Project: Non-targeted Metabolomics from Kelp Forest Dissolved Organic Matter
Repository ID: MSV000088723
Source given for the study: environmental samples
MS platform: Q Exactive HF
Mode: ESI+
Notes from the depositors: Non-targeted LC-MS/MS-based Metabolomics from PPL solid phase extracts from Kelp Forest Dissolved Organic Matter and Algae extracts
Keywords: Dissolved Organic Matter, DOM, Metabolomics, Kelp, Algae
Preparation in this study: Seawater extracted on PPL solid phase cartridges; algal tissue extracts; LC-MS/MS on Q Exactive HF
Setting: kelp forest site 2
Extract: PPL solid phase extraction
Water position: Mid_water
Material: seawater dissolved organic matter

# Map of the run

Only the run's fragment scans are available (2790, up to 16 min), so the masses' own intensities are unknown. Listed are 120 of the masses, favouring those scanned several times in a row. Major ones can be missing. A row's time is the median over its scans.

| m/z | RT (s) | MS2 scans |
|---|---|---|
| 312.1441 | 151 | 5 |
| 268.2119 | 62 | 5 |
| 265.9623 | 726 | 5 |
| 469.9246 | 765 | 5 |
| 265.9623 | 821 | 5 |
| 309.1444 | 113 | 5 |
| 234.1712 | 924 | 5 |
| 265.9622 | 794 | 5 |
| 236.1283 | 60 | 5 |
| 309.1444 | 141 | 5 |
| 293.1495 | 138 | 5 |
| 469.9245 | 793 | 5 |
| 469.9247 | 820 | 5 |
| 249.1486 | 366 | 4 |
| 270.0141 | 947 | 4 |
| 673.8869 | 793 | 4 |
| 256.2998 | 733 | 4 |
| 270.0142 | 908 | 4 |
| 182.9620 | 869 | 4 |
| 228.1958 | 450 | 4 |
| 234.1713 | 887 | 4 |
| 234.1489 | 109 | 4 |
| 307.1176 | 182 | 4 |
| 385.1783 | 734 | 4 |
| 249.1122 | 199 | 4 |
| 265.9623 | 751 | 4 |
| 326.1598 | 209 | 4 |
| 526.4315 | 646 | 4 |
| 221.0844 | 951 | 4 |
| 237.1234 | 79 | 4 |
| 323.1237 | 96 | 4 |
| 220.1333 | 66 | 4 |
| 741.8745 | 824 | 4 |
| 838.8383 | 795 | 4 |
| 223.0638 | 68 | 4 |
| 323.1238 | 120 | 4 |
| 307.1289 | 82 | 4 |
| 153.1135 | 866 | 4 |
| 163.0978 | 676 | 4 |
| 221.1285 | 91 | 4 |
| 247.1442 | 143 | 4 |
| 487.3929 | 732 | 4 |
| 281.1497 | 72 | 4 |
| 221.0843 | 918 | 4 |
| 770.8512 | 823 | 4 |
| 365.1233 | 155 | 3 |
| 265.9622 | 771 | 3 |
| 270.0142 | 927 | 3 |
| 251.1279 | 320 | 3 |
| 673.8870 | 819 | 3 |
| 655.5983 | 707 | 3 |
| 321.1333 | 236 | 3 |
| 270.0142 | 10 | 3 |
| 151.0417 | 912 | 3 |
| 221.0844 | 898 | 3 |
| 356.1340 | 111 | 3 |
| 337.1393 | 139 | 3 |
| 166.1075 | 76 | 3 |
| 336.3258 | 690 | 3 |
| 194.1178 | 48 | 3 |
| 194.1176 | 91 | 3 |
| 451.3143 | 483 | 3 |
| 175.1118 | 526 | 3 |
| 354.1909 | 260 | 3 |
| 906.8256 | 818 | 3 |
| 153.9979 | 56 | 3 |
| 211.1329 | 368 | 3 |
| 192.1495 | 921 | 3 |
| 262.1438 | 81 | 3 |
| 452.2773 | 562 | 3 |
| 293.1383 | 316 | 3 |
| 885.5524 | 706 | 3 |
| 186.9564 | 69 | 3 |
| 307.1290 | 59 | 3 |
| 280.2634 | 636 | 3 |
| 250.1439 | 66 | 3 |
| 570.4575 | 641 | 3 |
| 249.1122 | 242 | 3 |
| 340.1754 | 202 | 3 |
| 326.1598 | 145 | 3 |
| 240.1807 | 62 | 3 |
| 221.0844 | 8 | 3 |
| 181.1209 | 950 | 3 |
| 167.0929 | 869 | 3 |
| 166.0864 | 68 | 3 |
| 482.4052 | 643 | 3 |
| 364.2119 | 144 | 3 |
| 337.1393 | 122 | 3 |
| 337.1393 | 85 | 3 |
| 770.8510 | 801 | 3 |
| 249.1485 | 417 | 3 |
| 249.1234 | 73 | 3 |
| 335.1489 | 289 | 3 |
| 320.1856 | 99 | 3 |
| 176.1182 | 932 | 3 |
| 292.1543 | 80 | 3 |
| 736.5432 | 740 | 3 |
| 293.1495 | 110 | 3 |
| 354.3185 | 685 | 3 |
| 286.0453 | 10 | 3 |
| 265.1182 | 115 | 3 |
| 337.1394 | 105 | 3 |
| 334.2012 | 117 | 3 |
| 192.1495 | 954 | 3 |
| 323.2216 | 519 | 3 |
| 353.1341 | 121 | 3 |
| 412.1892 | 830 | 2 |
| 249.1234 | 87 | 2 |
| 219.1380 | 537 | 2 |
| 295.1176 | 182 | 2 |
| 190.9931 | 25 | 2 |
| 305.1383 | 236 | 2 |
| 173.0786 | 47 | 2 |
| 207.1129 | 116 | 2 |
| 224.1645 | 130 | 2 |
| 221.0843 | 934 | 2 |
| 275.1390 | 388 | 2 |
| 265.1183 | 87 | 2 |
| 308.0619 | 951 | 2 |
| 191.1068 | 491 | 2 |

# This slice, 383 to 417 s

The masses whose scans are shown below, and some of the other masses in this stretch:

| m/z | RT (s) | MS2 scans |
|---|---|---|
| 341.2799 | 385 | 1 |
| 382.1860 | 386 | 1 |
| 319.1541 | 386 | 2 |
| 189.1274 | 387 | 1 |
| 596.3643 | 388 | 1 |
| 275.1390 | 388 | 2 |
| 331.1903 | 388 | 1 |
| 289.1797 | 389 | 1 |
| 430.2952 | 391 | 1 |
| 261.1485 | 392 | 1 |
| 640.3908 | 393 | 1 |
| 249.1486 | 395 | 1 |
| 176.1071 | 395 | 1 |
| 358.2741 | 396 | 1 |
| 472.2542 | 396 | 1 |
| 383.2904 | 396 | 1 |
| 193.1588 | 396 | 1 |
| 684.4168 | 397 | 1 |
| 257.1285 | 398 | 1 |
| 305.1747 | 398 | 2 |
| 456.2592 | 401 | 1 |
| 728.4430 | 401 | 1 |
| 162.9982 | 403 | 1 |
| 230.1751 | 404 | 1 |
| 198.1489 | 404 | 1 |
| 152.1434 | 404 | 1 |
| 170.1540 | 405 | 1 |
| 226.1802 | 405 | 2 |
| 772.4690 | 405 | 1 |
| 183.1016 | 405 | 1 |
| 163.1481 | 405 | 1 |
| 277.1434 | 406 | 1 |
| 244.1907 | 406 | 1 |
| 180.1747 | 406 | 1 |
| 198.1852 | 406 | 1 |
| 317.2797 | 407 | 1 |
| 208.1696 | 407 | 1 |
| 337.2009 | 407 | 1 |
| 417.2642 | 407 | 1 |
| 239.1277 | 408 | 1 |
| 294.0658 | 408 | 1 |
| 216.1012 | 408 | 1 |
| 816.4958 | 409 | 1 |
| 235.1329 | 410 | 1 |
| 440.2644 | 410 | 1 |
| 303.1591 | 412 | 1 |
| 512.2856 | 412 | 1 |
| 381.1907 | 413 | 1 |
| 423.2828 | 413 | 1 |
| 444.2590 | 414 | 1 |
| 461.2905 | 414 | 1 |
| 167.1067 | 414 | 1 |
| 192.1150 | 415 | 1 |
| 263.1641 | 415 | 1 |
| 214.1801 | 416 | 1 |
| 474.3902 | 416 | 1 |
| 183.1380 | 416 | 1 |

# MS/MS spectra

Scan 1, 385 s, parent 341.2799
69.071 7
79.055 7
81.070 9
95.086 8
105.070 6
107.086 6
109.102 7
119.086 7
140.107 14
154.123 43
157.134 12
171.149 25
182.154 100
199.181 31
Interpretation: Ion formula probably C19H37N2O3+. Estimated probability 0.60.
Annotated peaks:
199.181: C11H23N2O+
182.154: C11H20NO+
171.149: C9H19N2O+
157.134: C8H17N2O+
154.123: C9H16NO+
140.107: C8H14NO+
119.086: C9H11+
109.102: C8H13+
107.086: C8H11+
105.070: C8H9+
95.086: C7H11+
81.070: C6H9+
79.055: C6H7+
69.071: C5H9+

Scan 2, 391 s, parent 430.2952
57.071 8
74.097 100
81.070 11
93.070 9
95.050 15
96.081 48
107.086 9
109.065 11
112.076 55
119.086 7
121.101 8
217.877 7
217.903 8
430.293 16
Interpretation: Ion formula C26H40NO4+; adduct and structure open. Estimated probability 0.98.
Annotated peaks:
430.293: C26H40NO4+ (precursor)
121.101: C9H13+
119.086: C9H11+
112.076: C6H10NO+
109.065: C7H9O+
107.086: C8H11+
96.081: C6H10N+
95.050: C6H7O+
93.070: C7H9+
81.070: C6H9+
74.097: C4H12N+
57.071: C4H9+

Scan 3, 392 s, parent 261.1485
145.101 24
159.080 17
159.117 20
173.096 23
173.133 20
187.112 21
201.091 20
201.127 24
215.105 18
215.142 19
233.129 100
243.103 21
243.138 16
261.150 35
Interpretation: Ion formula C16H21O3+; adduct and structure open. Estimated probability 1.00.
Annotated peaks:
261.150: C16H21O3+ (precursor)
243.138: C16H19O2+ (H2O lost)
201.127: C14H17O+ (C2H4O2 lost)
201.091: C13H13O2+ (C3H8O lost)
187.112: C13H15O+ (C3H6O2 lost)
173.133: C13H17+ (C3H4O3 lost)
173.096: C12H13O+ (C4H8O2 lost)
159.117: C12H15+
145.101: C11H13+

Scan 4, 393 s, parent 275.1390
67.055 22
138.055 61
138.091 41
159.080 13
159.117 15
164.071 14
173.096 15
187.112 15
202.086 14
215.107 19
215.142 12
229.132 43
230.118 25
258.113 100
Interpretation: Likely formula C15H18N2O3 ([M+H]+, ion C15H19N2O3+). Estimated probability 0.79.
Annotated peaks:
258.113: C15H16NO3+ (NH3 lost)
230.118: C14H16NO2+ (CH3NO lost)
215.107: C14H15O2+ (CH4N2O lost)
202.086: C12H12NO2+ (C3H7NO lost)
187.112: C13H15O+ (C2H4N2O2 lost)
173.096: C12H13O+
164.071: C9H10NO2+
159.117: C12H15+
159.080: C11H11O+
138.091: C8H12NO+
138.055: C7H8NO2+
67.055: C5H7+

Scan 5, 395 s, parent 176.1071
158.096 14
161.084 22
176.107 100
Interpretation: Likely formula C11H13NO ([M+H]+, ion C11H14NO+). Estimated probability 0.75.
Ranked candidates for C11H13NO [M+H]+:
P-Dimethylaminocinnamaldehyde, CN(C)c1ccc(C=CC=O)cc1 (0.18)
2-ethyl-3-methylindol-3-ol, CCC1=Nc2ccccc2C1(C)O (0.05)
not listed (0.77)
Annotated peaks:
176.107: C11H14NO+ (precursor)
161.084: C10H11NO+•
158.096: C11H12N+ (H2O lost)

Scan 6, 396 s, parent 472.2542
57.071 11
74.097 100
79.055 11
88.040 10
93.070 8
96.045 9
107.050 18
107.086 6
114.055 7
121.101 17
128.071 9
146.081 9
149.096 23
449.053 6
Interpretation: Formula candidates: C23H38NO9+ 0.63. Under C23H38NO9+: fragments: 149.096 C10H13O+, 121.101 C9H13+, 107.086 C8H11+, 107.050 C7H7O+, 93.070 C7H9+, 79.055 C6H7+, 57.071 C4H9+. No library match.

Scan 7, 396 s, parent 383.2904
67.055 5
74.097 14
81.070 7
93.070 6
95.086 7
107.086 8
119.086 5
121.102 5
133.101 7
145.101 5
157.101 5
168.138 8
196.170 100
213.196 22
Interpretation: Ion formula probably C21H39N2O4+. Estimated probability 0.82.
Annotated peaks:
213.196: C12H25N2O+
196.170: C12H22NO+
157.101: C12H13+
145.101: C11H13+
133.101: C10H13+
121.102: C9H13+
119.086: C9H11+
107.086: C8H11+
95.086: C7H11+
93.070: C7H9+
81.070: C6H9+
74.097: C4H12N+
67.055: C5H7+

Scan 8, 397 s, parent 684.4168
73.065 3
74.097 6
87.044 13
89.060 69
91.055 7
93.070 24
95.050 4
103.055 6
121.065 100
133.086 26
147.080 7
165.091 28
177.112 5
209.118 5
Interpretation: Tentatively OCCOCCOCCOCCOCCOCCOCCOCCOCCOCCOCCOCCOCCOc1ccccc1 (C32H58O14, [M+NH4]+). Estimated probability 0.60. Class: Phenol ethers.
Ranked candidates for C32H58O14 [M+NH4]+:
OCCOCCOCCOCCOCCOCCOCCOCCOCCOCCOCCOCCOCCOc1ccccc1 (0.60)
not listed (0.40)
Annotated peaks:
209.118: C12H17O3+
177.112: C8H17O4+
165.091: C10H13O2+
147.080: C10H11O+
133.086: C6H13O3+
121.065: C8H9O+
103.055: C8H7+
93.070: C7H9+
91.055: C7H7+
89.060: C4H9O2+
87.044: C4H7O2+

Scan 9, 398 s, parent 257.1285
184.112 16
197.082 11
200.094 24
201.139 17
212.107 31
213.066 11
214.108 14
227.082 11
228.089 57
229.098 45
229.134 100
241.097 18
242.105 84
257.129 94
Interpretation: Ion formula C15H17N2O2+; adduct and structure open. Estimated probability 1.00.
Annotated peaks:
257.129: C15H17N2O2+ (precursor)
242.105: C14H14N2O2+•
241.097: C14H13N2O2+ (CH4 lost)
229.134: C14H17N2O+ (CO lost)
229.098: C13H13N2O2+ (C2H4 lost)
227.082: C13H11N2O2+ (C2H6 lost)
213.066: C12H9N2O2+ (C3H8 lost)
212.107: C14H14NO+ (CH3NO lost)
201.139: C13H17N2+ (C2O2 lost)
200.094: C12H12N2O+•
184.112: C13H14N+ (C2H3NO2 lost)

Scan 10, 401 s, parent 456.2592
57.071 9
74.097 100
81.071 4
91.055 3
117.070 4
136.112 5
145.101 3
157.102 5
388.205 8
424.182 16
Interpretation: Formula candidates: C23H38NO8+ 0.57. Under C23H38NO8+: fragments: 157.102 C12H13+, 57.071 C4H9+. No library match.

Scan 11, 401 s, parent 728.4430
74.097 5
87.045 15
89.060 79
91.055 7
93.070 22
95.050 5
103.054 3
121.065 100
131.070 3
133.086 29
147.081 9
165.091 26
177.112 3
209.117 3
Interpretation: Tentatively OCCOCCOCCOCCOCCOCCOCCOCCOCCOCCOCCOCCOCCOCCOc1ccccc1 (C34H62O15, [M+NH4]+). Estimated probability 0.64. Class: Phenol ethers.
Ranked candidates for C34H62O15 [M+NH4]+:
OCCOCCOCCOCCOCCOCCOCCOCCOCCOCCOCCOCCOCCOCCOc1ccccc1 (0.64)
not listed (0.36)
Annotated peaks:
165.091: C10H13O2+
147.081: C10H11O+
133.086: C6H13O3+
121.065: C8H9O+
95.050: C6H7O+
93.070: C7H9+
91.055: C7H7+
89.060: C4H9O2+
87.045: C4H7O2+

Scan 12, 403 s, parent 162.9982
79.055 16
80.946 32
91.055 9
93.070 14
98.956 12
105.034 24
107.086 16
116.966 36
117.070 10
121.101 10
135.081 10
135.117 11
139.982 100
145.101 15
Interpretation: Likely inorganic or metal-containing ion. A better scan would help confirm this. Estimated probability 0.78.

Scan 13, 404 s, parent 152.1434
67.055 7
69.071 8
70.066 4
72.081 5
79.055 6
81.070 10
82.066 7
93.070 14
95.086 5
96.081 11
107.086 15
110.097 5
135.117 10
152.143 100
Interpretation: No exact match. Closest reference: 10-Hydroxydecanoic acid, O=C(O)CCCCCCCCCO ([M+H-2H2O]+ 153.1274), shifted by -0.9840 (+HN -O). Ion formula C10H18N+. Suggests O replaced by NH (such as acid to amide). Treat the relationship as a lead only.
Annotated peaks:
152.143: C10H18N+ (precursor)
135.117: C10H15+ (NH3 lost)
110.097: C7H12N+ (C3H6 lost)
107.086: C8H11+ (C2H7N lost)
96.081: C6H10N+ (C4H8 lost)
95.086: C7H11+ (C3H7N lost)
93.070: C7H9+ (C3H9N lost)
82.066: C5H8N+ (C5H10 lost)
81.070: C6H9+ (C4H9N lost)
79.055: C6H7+ (C4H11N lost)
70.066: C4H8N+ (C6H10 lost)
69.071: C5H9+ (C5H9N lost)
67.055: C5H7+ (C5H11N lost)

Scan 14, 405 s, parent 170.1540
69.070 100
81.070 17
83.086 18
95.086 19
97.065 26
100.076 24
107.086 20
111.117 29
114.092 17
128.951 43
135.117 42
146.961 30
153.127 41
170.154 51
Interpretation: Likely formula C10H19NO ([M+H]+, ion C10H20NO+). Estimated probability 0.74.
Annotated peaks:
170.154: C10H20NO+ (precursor)
153.127: C10H17O+ (NH3 lost)
135.117: C10H15+ (H2O + NH3 lost)
114.092: C6H12NO+ (C4H8 lost)
111.117: C8H15+ (C2H5NO lost)
107.086: C8H11+
100.076: C5H10NO+ (C5H10 lost)
97.065: C6H9O+ (C4H11N lost)
95.086: C7H11+ (C3H9NO lost)
83.086: C6H11+ (C4H9NO lost)
81.070: C6H9+ (C4H11NO lost)
69.070: C5H9+

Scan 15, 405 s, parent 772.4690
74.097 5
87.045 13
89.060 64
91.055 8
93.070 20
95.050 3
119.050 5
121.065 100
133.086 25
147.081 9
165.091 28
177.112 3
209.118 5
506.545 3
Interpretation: [M+NH4]+ of C36H66O16, probably OCCOCCOCCOCCOCCOCCOCCOCCOCCOCCOCCOCCOCCOCCOCCOc1ccccc1. Estimated probability 0.72. Class: Phenol ethers.
Ranked candidates for C36H66O16 [M+NH4]+:
OCCOCCOCCOCCOCCOCCOCCOCCOCCOCCOCCOCCOCCOCCOCCOc1ccccc1 (0.72)
not listed (0.28)
Annotated peaks:
209.118: C12H17O3+
165.091: C10H13O2+
147.081: C10H11O+
133.086: C6H13O3+
121.065: C8H9O+
119.050: C8H7O+
93.070: C7H9+
91.055: C7H7+
89.060: C4H9O2+
87.045: C4H7O2+

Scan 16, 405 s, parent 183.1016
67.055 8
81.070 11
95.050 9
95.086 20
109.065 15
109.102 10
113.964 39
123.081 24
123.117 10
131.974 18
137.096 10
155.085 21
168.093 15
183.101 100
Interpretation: Ion formula C10H15O3+; adduct and structure open. Estimated probability 1.00.
Annotated peaks:
183.101: C10H15O3+ (precursor)
137.096: C9H13O+ (CH2O2 lost)
123.081: C8H11O+ (C2H4O2 lost)
109.102: C8H13+ (C2H2O3 lost)
109.065: C7H9O+ (C3H6O2 lost)
95.086: C7H11+ (C3H4O3 lost)
95.050: C6H7O+ (C4H8O2 lost)
81.070: C6H9+
67.055: C5H7+

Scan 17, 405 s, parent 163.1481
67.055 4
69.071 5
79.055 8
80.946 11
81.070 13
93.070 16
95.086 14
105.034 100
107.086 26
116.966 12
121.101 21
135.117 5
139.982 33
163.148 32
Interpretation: Ion formula C12H19+; adduct and structure open. Much of the strong signal is not assigned to this ion.

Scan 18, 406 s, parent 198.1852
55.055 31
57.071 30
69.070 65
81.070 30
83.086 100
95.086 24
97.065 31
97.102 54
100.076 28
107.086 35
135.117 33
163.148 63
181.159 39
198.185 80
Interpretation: Ion formula C12H24NO+; adduct and structure open. Estimated probability 1.00. Class: Fatty Acyls.
Annotated peaks:
198.185: C12H24NO+ (precursor)
181.159: C12H21O+ (NH3 lost)
163.148: C12H19+ (H2O + NH3 lost)
135.117: C10H15+
107.086: C8H11+
100.076: C5H10NO+ (C7H14 lost)
97.102: C7H13+
97.065: C6H9O+
95.086: C7H11+
83.086: C6H11+
81.070: C6H9+
69.070: C5H9+
57.071: C4H9+
55.055: C4H7+

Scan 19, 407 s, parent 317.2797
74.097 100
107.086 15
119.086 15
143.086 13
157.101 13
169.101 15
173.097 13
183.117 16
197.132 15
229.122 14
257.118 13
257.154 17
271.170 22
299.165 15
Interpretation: By mass alone: 107.086 C8H11+, 74.097 C4H12N+. Formula candidates: C17H37N2O3+ 0.30. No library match.

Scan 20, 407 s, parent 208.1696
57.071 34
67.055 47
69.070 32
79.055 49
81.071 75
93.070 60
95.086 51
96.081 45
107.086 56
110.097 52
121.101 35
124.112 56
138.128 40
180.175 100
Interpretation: Ion formula C13H22NO+; adduct and structure open. Estimated probability 0.97.
Annotated peaks:
180.175: C12H22N+ (CO lost)
138.128: C9H16N+ (C4H6O lost)
124.112: C8H14N+ (C5H8O lost)
121.101: C9H13+ (C4H9NO lost)
110.097: C7H12N+ (C6H10O lost)
107.086: C8H11+
96.081: C6H10N+
95.086: C7H11+
93.070: C7H9+
81.071: C6H9+
79.055: C6H7+
69.070: C5H9+
67.055: C5H7+
57.071: C4H9+

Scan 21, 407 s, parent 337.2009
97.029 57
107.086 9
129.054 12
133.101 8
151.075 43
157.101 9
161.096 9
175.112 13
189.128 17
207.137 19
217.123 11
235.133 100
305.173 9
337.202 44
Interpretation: Likely formula C19H28O5 ([M+H]+, ion C19H29O5+). Estimated probability 0.82.
Annotated peaks:
337.202: C19H29O5+ (precursor)
235.133: C14H19O3+
217.123: C14H17O2+
189.128: C13H17O+
175.112: C12H15O+
161.096: C11H13O+
157.101: C12H13+
151.075: C9H11O2+
133.101: C10H13+
129.054: C6H9O3+
107.086: C8H11+
97.029: C5H5O2+

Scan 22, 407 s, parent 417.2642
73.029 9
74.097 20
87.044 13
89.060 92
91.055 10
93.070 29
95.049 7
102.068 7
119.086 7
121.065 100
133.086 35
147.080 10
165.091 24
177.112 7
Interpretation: Ion formula probably C25H37O5+. Estimated probability 0.54.
Annotated peaks:
165.091: C10H13O2+
147.080: C10H11O+
121.065: C8H9O+
119.086: C9H11+
95.049: C6H7O+
93.070: C7H9+
91.055: C7H7+
87.044: C4H7O2+
73.029: C3H5O2+

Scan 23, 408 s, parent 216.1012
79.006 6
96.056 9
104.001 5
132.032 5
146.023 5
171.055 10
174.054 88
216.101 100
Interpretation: Atrazine, C8H14ClN5, [M+H]+, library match (level 2). SMILES CCNc1nc(Cl)nc(NC(C)C)n1. Compound class: Organoheterocyclic compounds / Triazines.
Annotated peaks:
216.101: C8H15ClN5+ (precursor)
174.054: C5H9ClN5+ (C3H6 lost)
132.032: C4H7ClN3+ (C4H8N2 lost)
96.056: C4H6N3+

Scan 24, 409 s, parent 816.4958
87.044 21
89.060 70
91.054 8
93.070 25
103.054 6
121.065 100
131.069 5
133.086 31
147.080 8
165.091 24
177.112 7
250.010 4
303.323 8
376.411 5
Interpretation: Likely formula C38H70O17 ([M+NH4]+, ion C38H74NO17+). Estimated probability 0.76.
Ranked candidates for C38H70O17 [M+NH4]+:
OCCOCCOCCOCCOCCOCCOCCOCCOCCOCCOCCOCCOCCOCCOCCOCCOc1ccccc1 (in silico) (0.21)
not listed (0.79)
Annotated peaks:
165.091: C10H13O2+
147.080: C10H11O+
133.086: C6H13O3+
121.065: C8H9O+
103.054: C8H7+
93.070: C7H9+
91.054: C7H7+
89.060: C4H9O2+
87.044: C4H7O2+

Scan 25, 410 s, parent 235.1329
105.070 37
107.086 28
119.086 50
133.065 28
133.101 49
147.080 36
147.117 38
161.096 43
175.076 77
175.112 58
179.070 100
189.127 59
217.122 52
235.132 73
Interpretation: Precursor loses H2O to 217.122, CH2O2 to 189.127, C4H8 to 179.070, C2H4O2 to 175.112. By mass alone: 147.117 C11H15+, 147.080 C10H11O+, 133.101 C10H13+, 133.065 C9H9O+, 119.086 C9H11+, 107.086 C8H11+, 105.070 C8H9+. No confident formula. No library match.

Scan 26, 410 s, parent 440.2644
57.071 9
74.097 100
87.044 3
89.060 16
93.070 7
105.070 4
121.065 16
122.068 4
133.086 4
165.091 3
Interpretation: Ion formula probably C23H38NO7+. Estimated probability 0.63.
Ranked candidates for C23H37NO7 [M+H]+:
CC(C)CNC(=O)CCC(=O)OC1OC2OC3(C)CCC4C(C)CCC(C1C)C24OO3 (0.46)
not listed (0.54)
Annotated peaks:
133.086: C6H13O3+
121.065: C8H9O+
93.070: C7H9+
89.060: C4H9O2+
74.097: C4H12N+
57.071: C4H9+

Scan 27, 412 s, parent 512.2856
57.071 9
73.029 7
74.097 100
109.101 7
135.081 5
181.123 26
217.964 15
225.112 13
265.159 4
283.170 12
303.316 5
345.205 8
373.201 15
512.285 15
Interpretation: By mass alone: 109.101 C8H13+, 74.097 C4H12N+, 73.029 C3H5O2+, 57.071 C4H9+. No confident formula. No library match.

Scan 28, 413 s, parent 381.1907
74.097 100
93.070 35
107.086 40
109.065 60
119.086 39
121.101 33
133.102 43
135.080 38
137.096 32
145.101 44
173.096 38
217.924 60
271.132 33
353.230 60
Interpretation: Likely formula C20H28O7 ([M+H]+, ion C20H29O7+). Estimated probability 0.76.
Ranked candidates for C20H28O7 [M+H]+:
CC(=O)OCC12CCC(C)=CC1OC1C(O)C(OC(C)=O)C2(C)C12OC2C (0.15)
not listed (0.85)
Annotated peaks:
173.096: C12H13O+
145.101: C11H13+
137.096: C9H13O+
135.080: C9H11O+
133.102: C10H13+
121.101: C9H13+
119.086: C9H11+
109.065: C7H9O+
107.086: C8H11+
93.070: C7H9+

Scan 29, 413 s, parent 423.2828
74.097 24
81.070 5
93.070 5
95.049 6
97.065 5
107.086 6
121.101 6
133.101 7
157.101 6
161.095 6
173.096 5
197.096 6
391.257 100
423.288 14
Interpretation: Precursor loses CH4O to 391.257. By mass alone: 157.101 C12H13+, 133.101 C10H13+, 121.101 C9H13+, 107.086 C8H11+, 97.065 C6H9O+, 95.049 C6H7O+, 93.070 C7H9+, 74.097 C4H12N+. No confident formula. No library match.

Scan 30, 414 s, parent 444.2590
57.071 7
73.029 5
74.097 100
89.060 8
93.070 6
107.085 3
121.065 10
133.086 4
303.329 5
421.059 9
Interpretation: Formula candidates: C22H38NO8+ 0.82. Under C22H38NO8+: assigned product ions: 121.065 C8H9O+, 93.070 C7H9+, 89.060 C4H9O2+, 73.029 C3H5O2+, 57.071 C4H9+. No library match.

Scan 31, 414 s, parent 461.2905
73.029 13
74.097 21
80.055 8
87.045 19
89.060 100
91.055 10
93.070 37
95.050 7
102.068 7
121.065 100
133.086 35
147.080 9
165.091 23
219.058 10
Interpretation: By mass alone: 133.086 C6H13O3+, 121.065 C8H9O+, 95.050 C6H7O+, 93.070 C7H9+, 91.055 C7H7+, 89.060 C4H9O2+, 87.045 C4H7O2+, 73.029 C3H5O2+. No confident formula. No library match.

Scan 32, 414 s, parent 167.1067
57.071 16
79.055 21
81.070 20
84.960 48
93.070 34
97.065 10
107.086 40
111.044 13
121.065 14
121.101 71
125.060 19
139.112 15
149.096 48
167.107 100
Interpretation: Ion formula C10H15O2+; adduct and structure open. Estimated probability 1.00.
Annotated peaks:
167.107: C10H15O2+ (precursor)
149.096: C10H13O+ (H2O lost)
139.112: C9H15O+ (CO lost)
125.060: C7H9O2+ (C3H6 lost)
121.101: C9H13+ (CH2O2 lost)
121.065: C8H9O+ (C2H6O lost)
111.044: C6H7O2+ (C4H8 lost)
107.086: C8H11+ (C2H4O2 lost)
97.065: C6H9O+ (C4H6O lost)
93.070: C7H9+ (C3H6O2 lost)
81.070: C6H9+ (C4H6O2 lost)
79.055: C6H7+ (C4H8O2 lost)
57.071: C4H9+

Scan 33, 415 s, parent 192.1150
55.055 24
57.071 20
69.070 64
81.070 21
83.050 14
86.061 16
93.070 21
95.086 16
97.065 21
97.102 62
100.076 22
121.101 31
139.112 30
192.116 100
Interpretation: By mass alone: 139.112 C9H15O+, 121.101 C9H13+, 100.076 C5H10NO+, 97.102 C7H13+, 97.065 C6H9O+, 93.070 C7H9+, 86.061 C4H8NO+, 83.050 C5H7O+, 81.070 C6H9+, 69.070 C5H9+. No confident formula. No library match.

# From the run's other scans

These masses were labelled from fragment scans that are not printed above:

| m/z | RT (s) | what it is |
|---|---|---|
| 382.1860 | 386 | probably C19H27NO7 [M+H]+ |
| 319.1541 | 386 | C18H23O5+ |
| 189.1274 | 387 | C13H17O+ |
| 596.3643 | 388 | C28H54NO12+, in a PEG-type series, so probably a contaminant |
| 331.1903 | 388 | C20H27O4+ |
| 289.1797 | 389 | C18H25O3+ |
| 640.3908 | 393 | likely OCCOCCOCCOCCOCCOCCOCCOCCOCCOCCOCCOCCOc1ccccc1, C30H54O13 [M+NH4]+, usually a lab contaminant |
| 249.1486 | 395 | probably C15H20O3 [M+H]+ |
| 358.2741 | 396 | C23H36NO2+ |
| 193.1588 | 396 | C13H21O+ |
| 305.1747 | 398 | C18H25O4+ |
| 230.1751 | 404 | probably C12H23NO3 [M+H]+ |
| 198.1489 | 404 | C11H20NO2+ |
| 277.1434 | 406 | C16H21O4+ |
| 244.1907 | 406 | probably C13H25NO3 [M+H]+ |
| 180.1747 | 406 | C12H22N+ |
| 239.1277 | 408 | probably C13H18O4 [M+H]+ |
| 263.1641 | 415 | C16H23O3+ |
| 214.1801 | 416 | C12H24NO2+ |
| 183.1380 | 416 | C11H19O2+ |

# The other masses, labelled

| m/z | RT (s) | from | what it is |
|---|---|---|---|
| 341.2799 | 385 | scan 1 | tentatively C19H37N2O3+ |
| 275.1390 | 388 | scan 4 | probably C15H18N2O3 [M+H]+ |
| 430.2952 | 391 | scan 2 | C26H40NO4+ |
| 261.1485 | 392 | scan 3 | C16H21O3+ |
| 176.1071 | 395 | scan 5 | probably C11H13NO [M+H]+ |
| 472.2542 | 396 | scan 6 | unlabelled |
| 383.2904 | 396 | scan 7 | tentatively C21H39N2O4+ |
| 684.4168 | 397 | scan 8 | tentatively OCCOCCOCCOCCOCCOCCOCCOCCOCCOCCOCCOCCOCCOc1ccccc1, C32H58O14 [M+NH4]+, usually a lab contaminant |
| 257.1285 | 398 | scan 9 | C15H17N2O2+ |
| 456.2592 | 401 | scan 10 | unlabelled |
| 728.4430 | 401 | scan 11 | tentatively OCCOCCOCCOCCOCCOCCOCCOCCOCCOCCOCCOCCOCCOCCOc1ccccc1, C34H62O15 [M+NH4]+, usually a lab contaminant |
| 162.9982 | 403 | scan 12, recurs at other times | probably an inorganic or metal-containing ion (perhaps background, or a peak's tail) |
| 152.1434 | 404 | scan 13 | C10H18N+ |
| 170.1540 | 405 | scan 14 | probably C10H19NO [M+H]+ |
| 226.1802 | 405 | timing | probably [M+H-H2O]+ of the molecule that gives 244.1907 (C13H25NO3) |
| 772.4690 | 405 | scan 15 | likely OCCOCCOCCOCCOCCOCCOCCOCCOCCOCCOCCOCCOCCOCCOCCOc1ccccc1, C36H66O16 [M+NH4]+, usually a lab contaminant |
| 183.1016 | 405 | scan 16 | C10H15O3+ |
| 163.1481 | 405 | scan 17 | probably C12H19+ (the spectrum may be mixed) |
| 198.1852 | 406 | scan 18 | C12H24NO+ |
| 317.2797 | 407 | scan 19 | unlabelled |
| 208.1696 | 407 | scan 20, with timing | probably [M+H-2H2O]+ of the molecule that gives 244.1907 (C13H25NO3) |
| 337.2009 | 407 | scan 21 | probably C19H28O5 [M+H]+ |
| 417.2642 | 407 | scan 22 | tentatively C25H37O5+ |
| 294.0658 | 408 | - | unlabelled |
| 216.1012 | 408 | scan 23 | putatively Atrazine, C8H14ClN5 [M+H]+ |
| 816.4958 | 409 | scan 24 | probably C38H70O17 [M+NH4]+, in a PEG-type series, so probably a contaminant |
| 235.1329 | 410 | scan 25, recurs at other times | unlabelled (perhaps background, or a peak's tail) |
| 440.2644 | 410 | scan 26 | tentatively C23H38NO7+ |
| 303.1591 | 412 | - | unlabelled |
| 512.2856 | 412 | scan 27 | unlabelled |
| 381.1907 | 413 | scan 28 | probably C20H28O7 [M+H]+ |
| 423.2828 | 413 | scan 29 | unlabelled |
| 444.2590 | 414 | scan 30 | unlabelled |
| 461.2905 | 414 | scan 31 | unlabelled |
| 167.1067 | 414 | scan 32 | C10H15O2+ |
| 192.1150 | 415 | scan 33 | unlabelled |
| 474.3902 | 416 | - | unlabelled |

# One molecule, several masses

- At 406 s, 3 masses probably come from one molecule, C13H25NO3: 244.1907 [M+H]+, 226.1802 [M+H-H2O]+ and 208.1696 [M+H-2H2O]+.